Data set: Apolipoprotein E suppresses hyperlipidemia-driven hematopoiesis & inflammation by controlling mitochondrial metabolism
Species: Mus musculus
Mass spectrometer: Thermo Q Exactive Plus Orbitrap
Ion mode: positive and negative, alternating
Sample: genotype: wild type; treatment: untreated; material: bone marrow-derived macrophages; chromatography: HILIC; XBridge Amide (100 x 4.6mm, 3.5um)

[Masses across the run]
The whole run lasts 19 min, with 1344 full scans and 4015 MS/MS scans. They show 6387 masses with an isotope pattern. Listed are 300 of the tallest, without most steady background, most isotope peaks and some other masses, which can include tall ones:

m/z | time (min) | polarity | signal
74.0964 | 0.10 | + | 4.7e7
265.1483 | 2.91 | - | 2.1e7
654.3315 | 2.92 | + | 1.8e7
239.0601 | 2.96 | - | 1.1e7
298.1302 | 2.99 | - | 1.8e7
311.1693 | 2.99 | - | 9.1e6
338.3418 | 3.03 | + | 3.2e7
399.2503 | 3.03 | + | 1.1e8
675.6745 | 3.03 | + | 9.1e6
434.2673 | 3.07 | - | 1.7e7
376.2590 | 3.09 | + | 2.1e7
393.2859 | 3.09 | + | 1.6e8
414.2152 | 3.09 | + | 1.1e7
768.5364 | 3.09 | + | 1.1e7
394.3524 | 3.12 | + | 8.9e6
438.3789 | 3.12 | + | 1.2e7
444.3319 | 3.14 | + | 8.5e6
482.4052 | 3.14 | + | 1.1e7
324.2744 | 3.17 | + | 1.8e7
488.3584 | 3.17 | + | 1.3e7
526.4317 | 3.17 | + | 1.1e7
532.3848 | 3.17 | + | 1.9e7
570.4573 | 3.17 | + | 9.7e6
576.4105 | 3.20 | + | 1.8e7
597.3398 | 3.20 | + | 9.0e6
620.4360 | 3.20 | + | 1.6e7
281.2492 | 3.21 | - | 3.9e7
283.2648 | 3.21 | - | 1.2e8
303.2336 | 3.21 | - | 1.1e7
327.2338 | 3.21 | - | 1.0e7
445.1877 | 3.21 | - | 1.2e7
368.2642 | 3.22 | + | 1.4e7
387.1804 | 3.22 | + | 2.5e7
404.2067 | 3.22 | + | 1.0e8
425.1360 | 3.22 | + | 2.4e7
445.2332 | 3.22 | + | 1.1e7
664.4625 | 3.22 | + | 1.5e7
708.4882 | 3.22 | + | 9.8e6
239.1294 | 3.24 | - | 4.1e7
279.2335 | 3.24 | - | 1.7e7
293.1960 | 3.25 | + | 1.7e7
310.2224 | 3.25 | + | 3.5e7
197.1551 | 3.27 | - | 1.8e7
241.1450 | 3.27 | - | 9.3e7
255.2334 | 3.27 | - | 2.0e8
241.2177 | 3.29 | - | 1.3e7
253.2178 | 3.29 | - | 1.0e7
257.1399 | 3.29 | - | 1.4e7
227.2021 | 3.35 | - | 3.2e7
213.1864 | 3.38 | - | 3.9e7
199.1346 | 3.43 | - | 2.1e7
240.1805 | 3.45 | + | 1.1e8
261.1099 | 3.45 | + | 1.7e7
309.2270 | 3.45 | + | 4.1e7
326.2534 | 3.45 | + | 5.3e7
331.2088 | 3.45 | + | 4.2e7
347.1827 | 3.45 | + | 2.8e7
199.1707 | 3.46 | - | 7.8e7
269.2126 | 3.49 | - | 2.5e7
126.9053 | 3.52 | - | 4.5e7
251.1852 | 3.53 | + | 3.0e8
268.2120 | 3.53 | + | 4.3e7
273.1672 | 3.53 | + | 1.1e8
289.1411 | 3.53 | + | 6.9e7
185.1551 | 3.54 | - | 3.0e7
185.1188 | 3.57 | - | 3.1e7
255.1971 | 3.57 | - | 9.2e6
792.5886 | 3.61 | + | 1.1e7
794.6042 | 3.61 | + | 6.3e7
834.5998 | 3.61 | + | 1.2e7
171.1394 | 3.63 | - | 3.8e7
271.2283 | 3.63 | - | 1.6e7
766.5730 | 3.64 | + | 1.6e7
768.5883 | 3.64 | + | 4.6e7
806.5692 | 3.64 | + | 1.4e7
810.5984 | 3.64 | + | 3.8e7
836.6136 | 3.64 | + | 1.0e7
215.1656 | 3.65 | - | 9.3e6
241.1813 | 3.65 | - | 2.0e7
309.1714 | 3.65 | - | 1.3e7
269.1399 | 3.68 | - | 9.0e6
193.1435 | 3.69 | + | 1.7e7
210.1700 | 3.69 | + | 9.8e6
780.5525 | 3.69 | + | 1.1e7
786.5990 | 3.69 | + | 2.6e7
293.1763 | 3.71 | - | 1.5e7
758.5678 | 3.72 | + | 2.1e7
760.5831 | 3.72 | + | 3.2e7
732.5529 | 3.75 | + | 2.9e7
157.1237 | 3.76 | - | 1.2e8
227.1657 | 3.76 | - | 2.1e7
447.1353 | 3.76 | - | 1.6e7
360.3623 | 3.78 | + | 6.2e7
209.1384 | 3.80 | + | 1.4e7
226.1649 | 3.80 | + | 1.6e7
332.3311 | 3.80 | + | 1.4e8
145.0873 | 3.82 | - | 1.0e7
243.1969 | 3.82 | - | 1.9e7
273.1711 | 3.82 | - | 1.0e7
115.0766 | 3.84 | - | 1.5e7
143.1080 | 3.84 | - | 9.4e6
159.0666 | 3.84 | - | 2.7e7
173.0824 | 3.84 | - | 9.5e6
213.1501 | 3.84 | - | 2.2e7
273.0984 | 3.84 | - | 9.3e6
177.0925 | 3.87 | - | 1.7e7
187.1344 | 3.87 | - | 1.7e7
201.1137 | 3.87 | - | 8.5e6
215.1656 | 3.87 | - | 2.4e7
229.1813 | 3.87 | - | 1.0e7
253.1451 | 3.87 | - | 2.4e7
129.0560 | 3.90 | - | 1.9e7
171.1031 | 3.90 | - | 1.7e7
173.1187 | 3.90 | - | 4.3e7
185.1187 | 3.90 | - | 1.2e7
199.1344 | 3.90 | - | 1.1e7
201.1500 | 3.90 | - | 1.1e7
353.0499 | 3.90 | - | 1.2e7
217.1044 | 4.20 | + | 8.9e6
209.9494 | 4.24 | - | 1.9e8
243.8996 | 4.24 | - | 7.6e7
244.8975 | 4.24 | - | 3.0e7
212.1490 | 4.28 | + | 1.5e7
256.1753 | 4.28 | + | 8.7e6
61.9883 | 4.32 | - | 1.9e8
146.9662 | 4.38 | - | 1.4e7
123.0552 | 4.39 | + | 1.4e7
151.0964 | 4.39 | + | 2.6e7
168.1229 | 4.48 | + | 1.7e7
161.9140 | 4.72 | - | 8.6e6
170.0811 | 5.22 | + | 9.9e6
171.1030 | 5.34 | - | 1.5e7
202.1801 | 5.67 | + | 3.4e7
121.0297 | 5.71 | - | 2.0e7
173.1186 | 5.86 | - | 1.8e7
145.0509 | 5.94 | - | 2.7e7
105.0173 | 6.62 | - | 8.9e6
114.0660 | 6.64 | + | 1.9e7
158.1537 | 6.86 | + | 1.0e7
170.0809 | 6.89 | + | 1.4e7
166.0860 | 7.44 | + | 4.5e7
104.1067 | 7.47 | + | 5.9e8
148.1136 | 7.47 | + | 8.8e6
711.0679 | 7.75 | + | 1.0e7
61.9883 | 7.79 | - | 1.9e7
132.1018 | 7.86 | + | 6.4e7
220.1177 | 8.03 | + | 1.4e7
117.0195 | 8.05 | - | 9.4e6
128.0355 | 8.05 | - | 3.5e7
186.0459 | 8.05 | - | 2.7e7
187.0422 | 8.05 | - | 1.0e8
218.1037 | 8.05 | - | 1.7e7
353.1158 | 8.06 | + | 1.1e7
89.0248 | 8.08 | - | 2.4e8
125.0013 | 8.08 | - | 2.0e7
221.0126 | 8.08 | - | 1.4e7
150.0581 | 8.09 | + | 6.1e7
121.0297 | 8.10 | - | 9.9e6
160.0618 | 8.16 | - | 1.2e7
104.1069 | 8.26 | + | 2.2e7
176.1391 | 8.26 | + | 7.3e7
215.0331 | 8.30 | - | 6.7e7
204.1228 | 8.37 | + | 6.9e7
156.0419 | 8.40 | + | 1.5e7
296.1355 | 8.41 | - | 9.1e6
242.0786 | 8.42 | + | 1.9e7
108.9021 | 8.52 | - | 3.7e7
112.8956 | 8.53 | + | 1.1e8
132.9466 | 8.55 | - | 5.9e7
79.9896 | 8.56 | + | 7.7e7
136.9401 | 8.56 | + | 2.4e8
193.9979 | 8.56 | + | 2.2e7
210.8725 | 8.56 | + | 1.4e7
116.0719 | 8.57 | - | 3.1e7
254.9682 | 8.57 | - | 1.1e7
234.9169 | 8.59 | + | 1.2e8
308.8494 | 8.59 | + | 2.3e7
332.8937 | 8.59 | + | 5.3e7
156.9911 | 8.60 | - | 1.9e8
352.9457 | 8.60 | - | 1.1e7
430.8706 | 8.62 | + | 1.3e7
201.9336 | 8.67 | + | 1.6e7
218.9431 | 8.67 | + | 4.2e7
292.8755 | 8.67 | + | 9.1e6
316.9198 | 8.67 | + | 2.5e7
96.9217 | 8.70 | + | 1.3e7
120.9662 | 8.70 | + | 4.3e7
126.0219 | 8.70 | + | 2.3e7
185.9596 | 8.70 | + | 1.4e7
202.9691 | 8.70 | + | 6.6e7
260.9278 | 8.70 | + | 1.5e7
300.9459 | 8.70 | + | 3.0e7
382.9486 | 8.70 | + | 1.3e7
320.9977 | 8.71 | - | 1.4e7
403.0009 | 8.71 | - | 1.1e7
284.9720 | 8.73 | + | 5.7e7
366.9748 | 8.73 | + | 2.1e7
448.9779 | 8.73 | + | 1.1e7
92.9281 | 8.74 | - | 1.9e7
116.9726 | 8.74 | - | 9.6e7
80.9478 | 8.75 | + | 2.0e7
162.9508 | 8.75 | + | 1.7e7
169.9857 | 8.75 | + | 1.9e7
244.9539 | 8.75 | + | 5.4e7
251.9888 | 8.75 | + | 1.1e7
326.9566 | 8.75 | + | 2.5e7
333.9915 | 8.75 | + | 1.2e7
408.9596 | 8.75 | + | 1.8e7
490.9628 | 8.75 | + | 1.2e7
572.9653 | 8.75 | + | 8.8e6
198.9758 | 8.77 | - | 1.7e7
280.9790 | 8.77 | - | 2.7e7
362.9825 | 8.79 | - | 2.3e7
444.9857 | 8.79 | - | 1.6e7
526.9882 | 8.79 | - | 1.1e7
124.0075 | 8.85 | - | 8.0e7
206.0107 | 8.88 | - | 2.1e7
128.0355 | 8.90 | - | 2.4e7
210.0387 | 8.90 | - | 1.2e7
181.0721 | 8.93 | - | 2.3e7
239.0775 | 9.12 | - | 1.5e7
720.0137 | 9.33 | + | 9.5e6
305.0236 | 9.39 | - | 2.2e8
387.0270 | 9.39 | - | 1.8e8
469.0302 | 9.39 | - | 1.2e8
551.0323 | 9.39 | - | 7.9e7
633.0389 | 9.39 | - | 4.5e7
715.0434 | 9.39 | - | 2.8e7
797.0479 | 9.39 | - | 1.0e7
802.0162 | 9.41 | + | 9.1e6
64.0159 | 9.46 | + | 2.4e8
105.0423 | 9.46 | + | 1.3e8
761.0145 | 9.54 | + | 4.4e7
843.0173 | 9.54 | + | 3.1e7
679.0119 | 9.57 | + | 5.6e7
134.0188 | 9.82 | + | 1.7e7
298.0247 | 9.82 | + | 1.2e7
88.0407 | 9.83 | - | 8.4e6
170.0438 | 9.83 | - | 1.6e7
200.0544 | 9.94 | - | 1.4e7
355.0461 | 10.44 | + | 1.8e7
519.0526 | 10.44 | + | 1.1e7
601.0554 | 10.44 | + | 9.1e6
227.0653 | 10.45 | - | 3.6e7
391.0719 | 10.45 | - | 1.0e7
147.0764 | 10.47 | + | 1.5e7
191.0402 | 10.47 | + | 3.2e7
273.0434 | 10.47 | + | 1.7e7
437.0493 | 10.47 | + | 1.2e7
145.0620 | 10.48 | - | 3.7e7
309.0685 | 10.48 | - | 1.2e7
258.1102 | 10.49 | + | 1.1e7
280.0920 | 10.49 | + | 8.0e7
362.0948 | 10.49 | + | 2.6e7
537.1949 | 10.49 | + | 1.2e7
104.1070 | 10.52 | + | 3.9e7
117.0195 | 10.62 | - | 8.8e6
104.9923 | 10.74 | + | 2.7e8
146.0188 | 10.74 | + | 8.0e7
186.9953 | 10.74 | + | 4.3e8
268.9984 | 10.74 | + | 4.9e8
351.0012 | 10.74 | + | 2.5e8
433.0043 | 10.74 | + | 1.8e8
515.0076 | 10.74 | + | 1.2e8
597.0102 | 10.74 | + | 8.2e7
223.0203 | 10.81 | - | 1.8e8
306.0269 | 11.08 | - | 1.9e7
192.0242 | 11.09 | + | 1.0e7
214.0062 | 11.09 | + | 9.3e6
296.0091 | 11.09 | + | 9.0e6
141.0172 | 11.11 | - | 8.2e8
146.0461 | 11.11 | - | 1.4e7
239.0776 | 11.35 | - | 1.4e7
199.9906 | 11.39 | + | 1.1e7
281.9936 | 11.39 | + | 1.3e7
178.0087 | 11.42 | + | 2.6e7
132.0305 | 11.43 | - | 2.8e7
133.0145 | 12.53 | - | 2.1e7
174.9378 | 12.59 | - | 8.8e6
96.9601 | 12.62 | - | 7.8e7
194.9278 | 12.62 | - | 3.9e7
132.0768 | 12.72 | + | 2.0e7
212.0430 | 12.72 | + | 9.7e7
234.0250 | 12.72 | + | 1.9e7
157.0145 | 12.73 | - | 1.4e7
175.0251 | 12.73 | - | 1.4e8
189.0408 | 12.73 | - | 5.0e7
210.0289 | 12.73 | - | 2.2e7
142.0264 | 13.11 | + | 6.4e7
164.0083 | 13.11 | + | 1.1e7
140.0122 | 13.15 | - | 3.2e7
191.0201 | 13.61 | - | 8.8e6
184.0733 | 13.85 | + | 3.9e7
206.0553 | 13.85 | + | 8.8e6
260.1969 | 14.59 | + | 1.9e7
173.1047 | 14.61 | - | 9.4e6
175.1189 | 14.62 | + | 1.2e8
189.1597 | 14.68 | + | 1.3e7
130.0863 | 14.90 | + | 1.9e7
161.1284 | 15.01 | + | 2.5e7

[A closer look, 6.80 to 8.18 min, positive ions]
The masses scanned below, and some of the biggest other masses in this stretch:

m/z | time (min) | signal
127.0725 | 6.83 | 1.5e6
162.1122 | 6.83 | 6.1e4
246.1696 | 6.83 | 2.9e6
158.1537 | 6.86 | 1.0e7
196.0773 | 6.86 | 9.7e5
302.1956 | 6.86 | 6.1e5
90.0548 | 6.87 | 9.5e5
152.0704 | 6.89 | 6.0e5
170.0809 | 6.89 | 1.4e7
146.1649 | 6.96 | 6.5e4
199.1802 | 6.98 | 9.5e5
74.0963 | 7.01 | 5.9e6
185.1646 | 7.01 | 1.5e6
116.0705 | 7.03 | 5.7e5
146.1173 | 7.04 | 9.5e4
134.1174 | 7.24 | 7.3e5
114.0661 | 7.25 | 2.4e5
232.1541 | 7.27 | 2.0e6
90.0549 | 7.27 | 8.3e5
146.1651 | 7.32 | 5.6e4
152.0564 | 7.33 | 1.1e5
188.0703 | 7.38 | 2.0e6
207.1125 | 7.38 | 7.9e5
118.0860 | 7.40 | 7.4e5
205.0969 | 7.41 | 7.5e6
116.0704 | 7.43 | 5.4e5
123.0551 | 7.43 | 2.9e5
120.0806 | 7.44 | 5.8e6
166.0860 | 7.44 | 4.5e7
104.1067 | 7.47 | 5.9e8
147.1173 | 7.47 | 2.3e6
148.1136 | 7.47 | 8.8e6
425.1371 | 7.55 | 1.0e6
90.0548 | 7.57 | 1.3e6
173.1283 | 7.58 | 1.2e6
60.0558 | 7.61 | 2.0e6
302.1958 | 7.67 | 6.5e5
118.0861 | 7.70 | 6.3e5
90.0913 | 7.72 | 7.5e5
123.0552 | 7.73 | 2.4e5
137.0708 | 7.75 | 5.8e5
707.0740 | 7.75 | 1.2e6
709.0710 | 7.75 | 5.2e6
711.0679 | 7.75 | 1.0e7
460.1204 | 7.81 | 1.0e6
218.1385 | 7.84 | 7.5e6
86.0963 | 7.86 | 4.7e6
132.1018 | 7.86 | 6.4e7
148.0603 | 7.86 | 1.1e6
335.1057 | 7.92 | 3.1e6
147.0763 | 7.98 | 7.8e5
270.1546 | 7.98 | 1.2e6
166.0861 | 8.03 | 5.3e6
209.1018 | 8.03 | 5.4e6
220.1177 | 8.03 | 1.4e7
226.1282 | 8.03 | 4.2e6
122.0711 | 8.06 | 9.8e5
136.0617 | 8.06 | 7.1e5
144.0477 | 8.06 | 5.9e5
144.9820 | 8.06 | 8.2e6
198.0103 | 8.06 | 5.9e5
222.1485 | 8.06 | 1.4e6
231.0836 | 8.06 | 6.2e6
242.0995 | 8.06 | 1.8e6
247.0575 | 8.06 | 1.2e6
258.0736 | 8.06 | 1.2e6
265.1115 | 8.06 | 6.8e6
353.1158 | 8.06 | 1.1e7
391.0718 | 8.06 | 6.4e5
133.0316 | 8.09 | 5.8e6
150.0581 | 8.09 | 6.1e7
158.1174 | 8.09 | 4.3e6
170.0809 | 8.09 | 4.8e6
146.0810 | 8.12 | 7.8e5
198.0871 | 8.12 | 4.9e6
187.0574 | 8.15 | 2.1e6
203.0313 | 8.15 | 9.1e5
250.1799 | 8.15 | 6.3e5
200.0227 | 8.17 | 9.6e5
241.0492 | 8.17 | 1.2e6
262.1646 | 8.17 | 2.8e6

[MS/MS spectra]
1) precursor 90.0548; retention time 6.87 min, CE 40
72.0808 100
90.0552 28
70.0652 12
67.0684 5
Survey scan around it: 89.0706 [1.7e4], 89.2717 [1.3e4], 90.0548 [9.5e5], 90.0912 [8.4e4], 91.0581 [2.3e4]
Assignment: Composition C3H8NO2+; not identified further. This scan alone may not settle the call. Much of the strong signal is not assigned to this ion.

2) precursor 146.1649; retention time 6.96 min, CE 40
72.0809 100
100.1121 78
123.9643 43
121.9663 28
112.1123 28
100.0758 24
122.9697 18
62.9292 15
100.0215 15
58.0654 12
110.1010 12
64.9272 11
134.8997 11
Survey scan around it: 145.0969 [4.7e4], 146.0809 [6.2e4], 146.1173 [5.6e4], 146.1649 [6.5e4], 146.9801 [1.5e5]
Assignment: [M+H]+ of C7H19N3; best candidate, uncertain: spermidine, NCCCCNCCCN. The spectrum may be mixed.

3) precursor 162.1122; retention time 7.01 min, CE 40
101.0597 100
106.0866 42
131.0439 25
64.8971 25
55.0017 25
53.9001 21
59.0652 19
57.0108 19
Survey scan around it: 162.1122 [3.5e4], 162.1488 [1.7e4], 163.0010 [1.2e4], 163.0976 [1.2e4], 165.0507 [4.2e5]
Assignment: Tentative composition C7H16NO3+. Confidence 0.86.
Fragment ions:
106.0866 = C4H12NO2+ loss of C3H4O
101.0597 = C5H9O2+ loss of C2H7NO

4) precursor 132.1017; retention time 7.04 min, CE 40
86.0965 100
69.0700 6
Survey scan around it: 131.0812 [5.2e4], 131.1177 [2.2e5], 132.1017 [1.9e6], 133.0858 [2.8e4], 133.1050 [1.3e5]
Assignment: [M+H]+ of C6H13NO2; a weak lead is Isoleucine, CCC(C)C(N)C(=O)O or something close to it. Confidence 0.53. Class: Carboxylic acids and derivatives.
Ranked candidates for C6H13NO2 [M+H]+:
32% Isoleucine, CCC(C)C(N)C(=O)O
9% Leucine, CC(C)CC(N)C(=O)O
3% Norleucine, CCCCC(N)C(=O)O
56% something else
Fragment ions:
86.0965 = C5H12N+ loss of CH2O2
69.0700 = C5H9+ loss of CH5NO2

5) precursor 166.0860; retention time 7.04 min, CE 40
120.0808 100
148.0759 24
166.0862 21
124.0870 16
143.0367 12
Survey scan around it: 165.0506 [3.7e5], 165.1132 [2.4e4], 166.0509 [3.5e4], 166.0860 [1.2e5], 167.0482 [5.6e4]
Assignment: C9H12NO2+; most likely C9H11NO2 as [M+H]+. No structure assigned. Confidence 0.82.
Ranked candidates for C9H11NO2 [M+H]+:
36% Atrolactamide, CC(O)(C(N)=O)c1ccccc1
64% something else
Fragment ions:
166.0862 = C9H12NO2+ precursor
148.0759 = C9H10NO+ loss of H2O
120.0808 = C8H10N+ loss of CH2O2

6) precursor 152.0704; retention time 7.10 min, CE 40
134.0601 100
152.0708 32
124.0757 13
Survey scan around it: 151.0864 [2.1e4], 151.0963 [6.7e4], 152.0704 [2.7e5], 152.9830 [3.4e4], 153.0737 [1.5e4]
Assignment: C8H10NO2+; most likely C8H9NO2 as [M+H]+. No structure assigned. Confidence 0.79.
Ranked candidates:
30% N-Methylanthranilic Acid, CNc1ccccc1C(=O)O as [M+H]+
7% pyridoxine, Cc1ncc(CO)c(CO)c1O as [M+H-H2O]+
4% 2-Amino-3-methylbenzoic acid, Cc1cccc(C(=O)O)c1N as [M+H]+
59% something else
Fragment ions:
152.0708 = C8H10NO2+ precursor
134.0601 = C8H8NO+ loss of H2O
124.0757 = C7H10NO+ loss of CO

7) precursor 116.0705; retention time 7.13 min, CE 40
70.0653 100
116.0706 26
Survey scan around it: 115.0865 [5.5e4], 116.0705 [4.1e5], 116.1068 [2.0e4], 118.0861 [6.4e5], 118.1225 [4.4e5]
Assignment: Likely Proline, O=C(O)C1CCCN1 or a close isomer (C5H9NO2, [M+H]+). Confidence 0.84.
Ranked candidates for C5H9NO2 [M+H]+:
49% Proline, O=C(O)C1CCCN1
51% something else
Fragment ions:
116.0706 = C5H10NO2+ precursor
70.0653 = C4H8N+ loss of CH2O2

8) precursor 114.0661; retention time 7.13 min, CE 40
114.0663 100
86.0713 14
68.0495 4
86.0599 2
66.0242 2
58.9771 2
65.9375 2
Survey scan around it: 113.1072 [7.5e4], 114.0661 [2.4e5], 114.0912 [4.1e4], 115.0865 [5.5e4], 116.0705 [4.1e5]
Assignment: [M+H]+ of C4H7N3O; best candidate, uncertain: Creatinine, CN1CC(=O)NC1=N. Confidence 0.56.
Ranked candidates:
56% Creatinine, CN1CC(=O)NC1=N as [M+H]+
5% Creatine, CN(CC(=O)O)C(=N)N as [M+H-H2O]+
39% something else
Fragment ions:
114.0663 = C4H8N3O+ precursor
86.0713 = C3H8N3+ loss of CO

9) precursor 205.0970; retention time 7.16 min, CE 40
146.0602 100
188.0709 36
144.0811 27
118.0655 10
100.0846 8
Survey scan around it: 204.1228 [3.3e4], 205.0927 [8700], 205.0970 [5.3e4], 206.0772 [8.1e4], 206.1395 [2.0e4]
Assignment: Likely Tryptophan, NC(Cc1c[nH]c2ccccc12)C(=O)O (C11H12N2O2, [M+H]+). Confidence 0.72.
Ranked candidates for C11H12N2O2 [M+H]+:
72% Tryptophan, NC(Cc1c[nH]c2ccccc12)C(=O)O
28% something else
Fragment ions:
188.0709 = C11H10NO2+ loss of NH3
146.0602 = C9H8NO+ loss of C2H5NO
144.0811 = C10H10N+ loss of CH3NO2
118.0655 = C8H8N+ (piece *c1c[nH]c2ccccc12)

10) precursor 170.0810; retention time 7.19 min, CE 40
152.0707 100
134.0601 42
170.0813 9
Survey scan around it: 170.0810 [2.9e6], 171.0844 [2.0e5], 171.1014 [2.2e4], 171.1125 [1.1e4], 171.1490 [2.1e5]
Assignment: Likely pyridoxine, Cc1ncc(CO)c(CO)c1O or a close isomer (C8H11NO3, [M+H]+). Confidence 0.85.
Ranked candidates for C8H11NO3 [M+H]+:
46% pyridoxine, Cc1ncc(CO)c(CO)c1O
54% something else
Fragment ions:
170.0813 = C8H12NO3+ precursor
152.0707 = C8H10NO2+ loss of H2O
134.0601 = C8H8NO+ loss of 2 H2O

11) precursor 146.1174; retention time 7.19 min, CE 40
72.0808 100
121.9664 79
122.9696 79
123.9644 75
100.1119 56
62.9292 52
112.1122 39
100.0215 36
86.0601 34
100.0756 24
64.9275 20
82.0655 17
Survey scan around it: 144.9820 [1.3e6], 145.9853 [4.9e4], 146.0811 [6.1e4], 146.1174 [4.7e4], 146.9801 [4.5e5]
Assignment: Composition C7H16NO2+; not identified further. Much of the strong signal is not assigned to this ion. The spectrum may be mixed.

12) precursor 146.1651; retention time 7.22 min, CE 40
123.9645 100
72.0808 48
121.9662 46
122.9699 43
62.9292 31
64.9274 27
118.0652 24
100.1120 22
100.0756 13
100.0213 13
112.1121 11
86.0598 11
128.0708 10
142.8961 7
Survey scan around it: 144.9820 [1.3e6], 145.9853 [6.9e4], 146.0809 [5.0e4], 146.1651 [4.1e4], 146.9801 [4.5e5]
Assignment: Composition C7H20N3+; not identified further. Much of the strong signal is not assigned to this ion. The spectrum may be mixed.

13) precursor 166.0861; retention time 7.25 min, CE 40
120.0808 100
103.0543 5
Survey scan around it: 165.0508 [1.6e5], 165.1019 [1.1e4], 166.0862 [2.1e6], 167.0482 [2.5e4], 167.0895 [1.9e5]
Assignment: Likely Phenylalanine, NC(Cc1ccccc1)C(=O)O (C9H11NO2, [M+H]+). Confidence 0.79.
Ranked candidates for C9H11NO2 [M+H]+:
79% Phenylalanine, NC(Cc1ccccc1)C(=O)O
21% something else
Fragment ions:
120.0808 = C8H10N+ phenylalanine immonium
103.0543 = C8H7+ loss of CH5NO2

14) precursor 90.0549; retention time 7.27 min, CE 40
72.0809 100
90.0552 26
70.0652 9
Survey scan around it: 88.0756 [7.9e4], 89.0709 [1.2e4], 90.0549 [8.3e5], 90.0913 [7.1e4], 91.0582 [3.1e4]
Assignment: Composition C3H8NO2+; not identified further. Much of the strong signal is not assigned to this ion.

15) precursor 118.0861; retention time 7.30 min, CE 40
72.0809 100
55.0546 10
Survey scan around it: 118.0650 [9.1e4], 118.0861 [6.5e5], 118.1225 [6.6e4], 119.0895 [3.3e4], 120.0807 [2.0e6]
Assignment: Composition C5H12NO2+; not identified further. Confidence 1.00.
Fragment ions:
72.0809 = C4H10N+ loss of CH2O2
55.0546 = C4H7+ loss of CH5NO2

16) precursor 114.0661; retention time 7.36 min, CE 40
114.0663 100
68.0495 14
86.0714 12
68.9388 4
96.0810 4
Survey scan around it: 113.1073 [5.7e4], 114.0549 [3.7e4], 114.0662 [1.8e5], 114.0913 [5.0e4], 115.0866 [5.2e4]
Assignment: C4H8N3O+; most likely C4H7N3O as [M+H]+. No structure assigned.

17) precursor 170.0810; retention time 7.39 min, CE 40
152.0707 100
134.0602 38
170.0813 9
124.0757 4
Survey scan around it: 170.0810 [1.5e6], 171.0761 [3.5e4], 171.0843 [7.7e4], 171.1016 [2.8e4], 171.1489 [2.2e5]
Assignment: Likely pyridoxine, Cc1ncc(CO)c(CO)c1O or a close isomer (C8H11NO3, [M+H]+). Confidence 0.85.
Ranked candidates for C8H11NO3 [M+H]+:
46% pyridoxine, Cc1ncc(CO)c(CO)c1O
54% something else
Fragment ions:
170.0813 = C8H12NO3+ precursor
152.0707 = C8H10NO2+ loss of H2O
134.0602 = C8H8NO+ loss of 2 H2O
124.0757 = C7H10NO+ loss of CH2O2

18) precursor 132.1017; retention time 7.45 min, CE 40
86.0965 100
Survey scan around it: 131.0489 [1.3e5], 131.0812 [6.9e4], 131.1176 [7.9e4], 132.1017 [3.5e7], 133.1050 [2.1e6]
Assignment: C6H14NO2+; most likely C6H13NO2 as [M+H]+. No structure assigned. This scan alone may not settle the call. Confidence 0.92.
Ranked candidates for C6H13NO2 [M+H]+:
48% Isoleucine, CCC(C)C(N)C(=O)O
8% Leucine, CC(C)CC(N)C(=O)O
3% Norleucine, CCCCC(N)C(=O)O
41% something else
Fragment ions:
86.0965 = C5H12N+ loss of CH2O2

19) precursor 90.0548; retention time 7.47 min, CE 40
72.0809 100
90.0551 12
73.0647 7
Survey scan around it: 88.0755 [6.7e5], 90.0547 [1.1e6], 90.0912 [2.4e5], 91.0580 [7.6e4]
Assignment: Composition C3H8NO2+; not identified further. Much of the strong signal is not assigned to this ion.

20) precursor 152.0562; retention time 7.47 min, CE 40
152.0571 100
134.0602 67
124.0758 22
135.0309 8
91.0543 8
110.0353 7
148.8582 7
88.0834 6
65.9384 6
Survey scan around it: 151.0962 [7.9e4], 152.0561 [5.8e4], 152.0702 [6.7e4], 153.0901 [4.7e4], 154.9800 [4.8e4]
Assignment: No formula scored well. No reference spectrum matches. The spectrum may be mixed.

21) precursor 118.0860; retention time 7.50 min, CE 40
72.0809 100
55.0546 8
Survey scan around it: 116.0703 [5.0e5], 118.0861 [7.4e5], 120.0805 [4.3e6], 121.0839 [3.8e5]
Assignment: Composition C5H12NO2+; not identified further. Confidence 1.00.
Fragment ions:
72.0809 = C4H10N+ loss of CH2O2
55.0546 = C4H7+ loss of CH5NO2

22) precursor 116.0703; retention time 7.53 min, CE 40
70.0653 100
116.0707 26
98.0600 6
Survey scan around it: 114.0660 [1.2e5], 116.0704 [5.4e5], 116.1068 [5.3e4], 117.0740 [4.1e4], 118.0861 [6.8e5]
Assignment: Likely Proline, O=C(O)C1CCCN1 (C5H9NO2, [M+H]+). Confidence 0.80.
Ranked candidates for C5H9NO2 [M+H]+:
80% Proline, O=C(O)C1CCCN1
20% something else
Fragment ions:
116.0707 = C5H10NO2+ precursor
98.0600 = C5H8NO+ loss of H2O
70.0653 = C4H8N+ pyrrolinium (proline/pyrrolidine immonium)

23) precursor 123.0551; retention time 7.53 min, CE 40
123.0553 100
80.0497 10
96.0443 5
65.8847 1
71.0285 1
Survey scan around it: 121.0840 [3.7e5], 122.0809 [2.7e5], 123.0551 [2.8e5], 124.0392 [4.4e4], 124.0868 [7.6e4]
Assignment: C6H7N2O+; most likely C6H6N2O as [M+H]+. No structure assigned. Confidence 0.89.
Fragment ions:
123.0553 = C6H7N2O+ precursor
96.0443 = C5H6NO+ loss of HCN
80.0497 = C5H6N+ loss of HNCO

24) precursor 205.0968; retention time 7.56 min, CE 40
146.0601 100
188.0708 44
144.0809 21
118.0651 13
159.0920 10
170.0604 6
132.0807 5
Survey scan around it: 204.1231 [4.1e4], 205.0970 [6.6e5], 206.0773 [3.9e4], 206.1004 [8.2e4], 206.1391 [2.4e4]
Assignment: Level 2: Tryptophan | C11H12N2O2 | [M+H]+ | NC(Cc1c[nH]c2ccccc12)C(=O)O.
Fragment ions:
188.0708 = C11H10NO2+ loss of NH3
170.0604 = C11H8NO+ loss of H2O + NH3
159.0920 = C10H11N2+ tryptophan immonium
146.0601 = C9H8NO+ loss of C2H5NO
144.0809 = C10H10N+ loss of CH3NO2
132.0807 = C9H10N+ (piece *Cc1c[nH]c2ccccc12)
118.0651 = C8H8N+ (piece *c1c[nH]c2ccccc12)

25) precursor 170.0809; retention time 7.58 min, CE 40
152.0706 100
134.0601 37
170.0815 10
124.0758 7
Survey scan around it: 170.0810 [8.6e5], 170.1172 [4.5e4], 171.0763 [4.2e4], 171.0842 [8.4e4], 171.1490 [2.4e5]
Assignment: Likely pyridoxine, Cc1ncc(CO)c(CO)c1O or a close isomer (C8H11NO3, [M+H]+). Confidence 0.85.
Ranked candidates for C8H11NO3 [M+H]+:
46% pyridoxine, Cc1ncc(CO)c(CO)c1O
54% something else
Fragment ions:
170.0815 = C8H12NO3+ precursor
152.0706 = C8H10NO2+ loss of H2O
134.0601 = C8H8NO+ loss of 2 H2O
124.0758 = C7H10NO+ loss of CH2O2

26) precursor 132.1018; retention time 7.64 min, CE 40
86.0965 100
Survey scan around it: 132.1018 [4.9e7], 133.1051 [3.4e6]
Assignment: Composition C6H14NO2+; not identified further. Confidence 1.00.
Ranked candidates for C6H13NO2 [M+H]+:
7% Isoleucine, CCC(C)C(N)C(=O)O
6% Leucine, CC(C)CC(N)C(=O)O
87% something else
Fragment ions:
86.0965 = C5H12N+ loss of CH2O2

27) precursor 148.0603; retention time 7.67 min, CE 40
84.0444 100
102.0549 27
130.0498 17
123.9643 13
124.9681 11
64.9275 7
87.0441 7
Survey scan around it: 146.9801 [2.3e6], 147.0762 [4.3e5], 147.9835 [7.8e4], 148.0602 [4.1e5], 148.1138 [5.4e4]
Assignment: Putatively glutamic acid (C5H9NO4, [M+H]+): C(=O)(O)CCC(N)C(=O)O.
Fragment ions:
130.0498 = C5H8NO3+ loss of H2O
102.0549 = C4H8NO2+ loss of CH2O2
84.0444 = C4H6NO+ loss of CH2O2 + H2O

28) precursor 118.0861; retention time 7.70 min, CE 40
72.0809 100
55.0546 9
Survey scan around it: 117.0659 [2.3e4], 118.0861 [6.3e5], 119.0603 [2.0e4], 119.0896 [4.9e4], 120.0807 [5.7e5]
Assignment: Composition C5H12NO2+; not identified further. Confidence 1.00.
Fragment ions:
72.0809 = C4H10N+ loss of CH2O2
55.0546 = C4H7+ loss of CH5NO2

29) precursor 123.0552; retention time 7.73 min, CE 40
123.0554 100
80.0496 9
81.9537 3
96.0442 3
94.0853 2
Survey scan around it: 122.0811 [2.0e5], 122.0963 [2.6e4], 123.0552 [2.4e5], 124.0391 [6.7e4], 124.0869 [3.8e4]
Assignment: C6H7N2O+; most likely C6H6N2O as [M+H]+. No structure assigned. Confidence 0.92.
Fragment ions:
123.0554 = C6H7N2O+ precursor
96.0442 = C5H6NO+ loss of HCN
80.0496 = C5H6N+ loss of HNCO

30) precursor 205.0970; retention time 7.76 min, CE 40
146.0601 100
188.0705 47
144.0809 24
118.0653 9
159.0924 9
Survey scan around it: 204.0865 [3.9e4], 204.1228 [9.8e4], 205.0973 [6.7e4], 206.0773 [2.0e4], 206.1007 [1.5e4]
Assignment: Putatively Tryptophan (C11H12N2O2, [M+H]+): O=C(O)C(N)Cc1c[nH]c2ccccc12 Alternative with the same formula: O=C(O)CNCc1c[nH]c2ccccc12.
Fragment ions:
188.0705 = C11H10NO2+ loss of NH3
159.0924 = C10H11N2+ loss of CH2O2
146.0601 = C9H8NO+ loss of C2H5NO
144.0809 = C10H10N+ loss of CH3NO2
118.0653 = C8H8N+ loss of C3H5NO2

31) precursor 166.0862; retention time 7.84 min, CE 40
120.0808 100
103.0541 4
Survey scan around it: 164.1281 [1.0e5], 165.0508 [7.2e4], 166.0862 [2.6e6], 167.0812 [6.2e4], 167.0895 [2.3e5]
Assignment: Neutral formula C9H11NO2 ([M+H]+); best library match Phenylalanine, SMILES NC(Cc1ccccc1)C(=O)O.
Fragment ions:
120.0808 = C8H10N+ loss of CH2O2
103.0541 = C8H7+ loss of CH5NO2

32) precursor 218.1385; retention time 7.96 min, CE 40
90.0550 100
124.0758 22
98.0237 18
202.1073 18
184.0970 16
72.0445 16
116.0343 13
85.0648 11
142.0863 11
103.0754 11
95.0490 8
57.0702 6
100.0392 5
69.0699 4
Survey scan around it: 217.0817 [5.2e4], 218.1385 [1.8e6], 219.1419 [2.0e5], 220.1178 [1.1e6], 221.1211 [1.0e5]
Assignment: Composition C10H20NO4+; not identified further. Confidence 0.99.
Fragment ions:
202.1073 = C9H16NO4+ loss of CH4
184.0970 = C9H14NO3+
142.0863 = C7H12NO2+ loss of C3H8O2
124.0758 = C7H10NO+
116.0343 = C4H6NO3+
103.0754 = C5H11O2+
100.0392 = C4H6NO2+
98.0237 = C4H4NO2+
95.0490 = C6H7O+
90.0550 = C3H8NO2+
85.0648 = C5H9O+
72.0445 = C3H6NO+
69.0699 = C5H9+
57.0702 = C4H9+

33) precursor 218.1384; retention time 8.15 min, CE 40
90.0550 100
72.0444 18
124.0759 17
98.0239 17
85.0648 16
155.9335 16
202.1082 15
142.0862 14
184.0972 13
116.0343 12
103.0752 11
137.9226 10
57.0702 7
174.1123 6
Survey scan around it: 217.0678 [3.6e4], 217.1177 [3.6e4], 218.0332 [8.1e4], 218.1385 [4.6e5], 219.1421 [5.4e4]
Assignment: Composition C10H20NO4+; not identified further. Confidence 1.00.
Fragment ions:
202.1082 = C9H16NO4+ loss of CH4
184.0972 = C9H14NO3+
174.1123 = C8H16NO3+ loss of C2H4O
142.0862 = C7H12NO2+ loss of C3H8O2
124.0759 = C7H10NO+
116.0343 = C4H6NO3+
103.0752 = C5H11O2+
98.0239 = C4H4NO2+
90.0550 = C3H8NO2+
85.0648 = C5H9O+
72.0444 = C3H6NO+
57.0702 = C4H9+

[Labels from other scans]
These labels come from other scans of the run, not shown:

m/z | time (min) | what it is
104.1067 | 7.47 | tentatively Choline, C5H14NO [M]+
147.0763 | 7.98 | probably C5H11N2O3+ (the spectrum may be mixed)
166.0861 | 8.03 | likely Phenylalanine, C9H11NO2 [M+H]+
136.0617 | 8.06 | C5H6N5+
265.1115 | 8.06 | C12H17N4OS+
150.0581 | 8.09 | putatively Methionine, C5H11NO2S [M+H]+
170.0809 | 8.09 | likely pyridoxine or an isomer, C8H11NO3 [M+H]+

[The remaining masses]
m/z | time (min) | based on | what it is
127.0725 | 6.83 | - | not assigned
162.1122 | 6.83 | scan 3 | tentatively C7H16NO3+
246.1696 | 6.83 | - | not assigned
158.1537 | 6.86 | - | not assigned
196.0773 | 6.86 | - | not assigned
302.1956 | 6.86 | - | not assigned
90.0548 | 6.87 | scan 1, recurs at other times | probably C3H8NO2+ (the spectrum may be mixed) (perhaps background, or a peak's tail)
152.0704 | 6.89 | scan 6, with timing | probably [M+H-H2O]+ of the molecule that gives 170.0809 (likely pyridoxine or an isomer)
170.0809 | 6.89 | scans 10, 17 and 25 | likely pyridoxine or an isomer, C8H11NO3 [M+H]+
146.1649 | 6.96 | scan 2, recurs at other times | tentatively spermidine, C7H19N3 [M+H]+ (the spectrum may be mixed) (perhaps background, or a peak's tail)
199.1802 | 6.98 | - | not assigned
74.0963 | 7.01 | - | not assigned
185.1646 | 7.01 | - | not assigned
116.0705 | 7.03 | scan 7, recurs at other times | likely Proline or an isomer, C5H9NO2 [M+H]+ (perhaps background, or a peak's tail)
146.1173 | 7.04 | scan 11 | probably C7H16NO2+ (the spectrum may be mixed)
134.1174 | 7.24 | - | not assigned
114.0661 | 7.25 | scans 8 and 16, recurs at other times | tentatively Creatinine, C4H7N3O [M+H]+ (perhaps background, or a peak's tail)
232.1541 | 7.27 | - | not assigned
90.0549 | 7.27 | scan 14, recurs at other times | probably C3H8NO2+ (the spectrum may be mixed) (perhaps background, or a peak's tail)
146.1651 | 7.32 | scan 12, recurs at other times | probably C7H20N3+ (the spectrum may be mixed) (perhaps background, or a peak's tail)
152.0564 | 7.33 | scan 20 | not assigned
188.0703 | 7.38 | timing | probably [M+H-NH3]+ of the molecule that gives 205.0969 (likely Tryptophan)
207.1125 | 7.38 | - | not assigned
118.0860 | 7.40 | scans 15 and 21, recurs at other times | C5H12NO2+ (perhaps background, or a peak's tail)
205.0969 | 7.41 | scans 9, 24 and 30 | likely Tryptophan, C11H12N2O2 [M+H]+
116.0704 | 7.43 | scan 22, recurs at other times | likely Proline, C5H9NO2 [M+H]+ (perhaps background, or a peak's tail)
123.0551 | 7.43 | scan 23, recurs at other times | probably C6H6N2O [M+H]+ (perhaps background, or a peak's tail)
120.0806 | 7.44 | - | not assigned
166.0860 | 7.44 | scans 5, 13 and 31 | likely Phenylalanine, C9H11NO2 [M+H]+
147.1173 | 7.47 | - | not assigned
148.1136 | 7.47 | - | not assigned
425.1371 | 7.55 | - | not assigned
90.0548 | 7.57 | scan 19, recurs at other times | probably C3H8NO2+ (the spectrum may be mixed) (perhaps background, or a peak's tail)
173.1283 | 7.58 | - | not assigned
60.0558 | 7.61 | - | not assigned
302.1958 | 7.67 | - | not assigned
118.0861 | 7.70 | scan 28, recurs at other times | C5H12NO2+ (perhaps background, or a peak's tail)
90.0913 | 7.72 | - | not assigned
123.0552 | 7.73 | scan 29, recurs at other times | probably C6H6N2O [M+H]+ (perhaps background, or a peak's tail)
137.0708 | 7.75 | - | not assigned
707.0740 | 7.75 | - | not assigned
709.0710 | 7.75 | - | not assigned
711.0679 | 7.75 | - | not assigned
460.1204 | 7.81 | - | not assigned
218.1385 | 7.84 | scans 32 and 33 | C10H20NO4+
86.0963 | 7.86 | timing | probably an in-source fragment of the molecule that gives 132.1018 (tentatively Isoleucine or an isomer)
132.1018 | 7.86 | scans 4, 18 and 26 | tentatively Isoleucine or an isomer, C6H13NO2 [M+H]+
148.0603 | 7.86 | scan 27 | putatively glutamic acid, C5H9NO4 [M+H]+
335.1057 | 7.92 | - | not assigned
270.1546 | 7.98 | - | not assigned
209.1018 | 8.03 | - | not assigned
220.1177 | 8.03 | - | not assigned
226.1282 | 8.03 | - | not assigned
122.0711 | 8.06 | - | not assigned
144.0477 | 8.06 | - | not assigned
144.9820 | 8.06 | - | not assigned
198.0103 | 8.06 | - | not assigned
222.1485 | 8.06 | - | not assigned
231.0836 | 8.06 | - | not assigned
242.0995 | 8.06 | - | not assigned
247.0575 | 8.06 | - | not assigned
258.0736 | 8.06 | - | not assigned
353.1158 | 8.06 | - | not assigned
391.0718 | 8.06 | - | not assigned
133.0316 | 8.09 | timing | probably [M+H-NH3]+ of the molecule that gives 150.0581 (putatively Methionine)
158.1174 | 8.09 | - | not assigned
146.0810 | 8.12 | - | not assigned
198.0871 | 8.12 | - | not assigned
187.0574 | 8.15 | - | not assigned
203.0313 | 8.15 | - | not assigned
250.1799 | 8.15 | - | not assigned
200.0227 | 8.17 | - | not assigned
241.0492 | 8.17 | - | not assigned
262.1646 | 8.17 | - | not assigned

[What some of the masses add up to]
- At 6.89 min, 2 masses probably come from one molecule, likely pyridoxine or an isomer (C8H11NO3): 170.0809 [M+H]+ and 152.0704 [M+H-H2O]+.
- At 7.41 min, 2 masses probably come from one molecule, likely Tryptophan (C11H12N2O2): 205.0969 [M+H]+ and 188.0703 [M+H-NH3]+.
- At 7.86 min, 2 masses probably come from one molecule, tentatively Isoleucine or an isomer (C6H13NO2): 132.1018 [M+H]+ and 86.0963 fragment.
- At 8.09 min, 2 masses probably come from one molecule, putatively Methionine (C5H11NO2S): 150.0581 [M+H]+ and 133.0316 [M+H-NH3]+.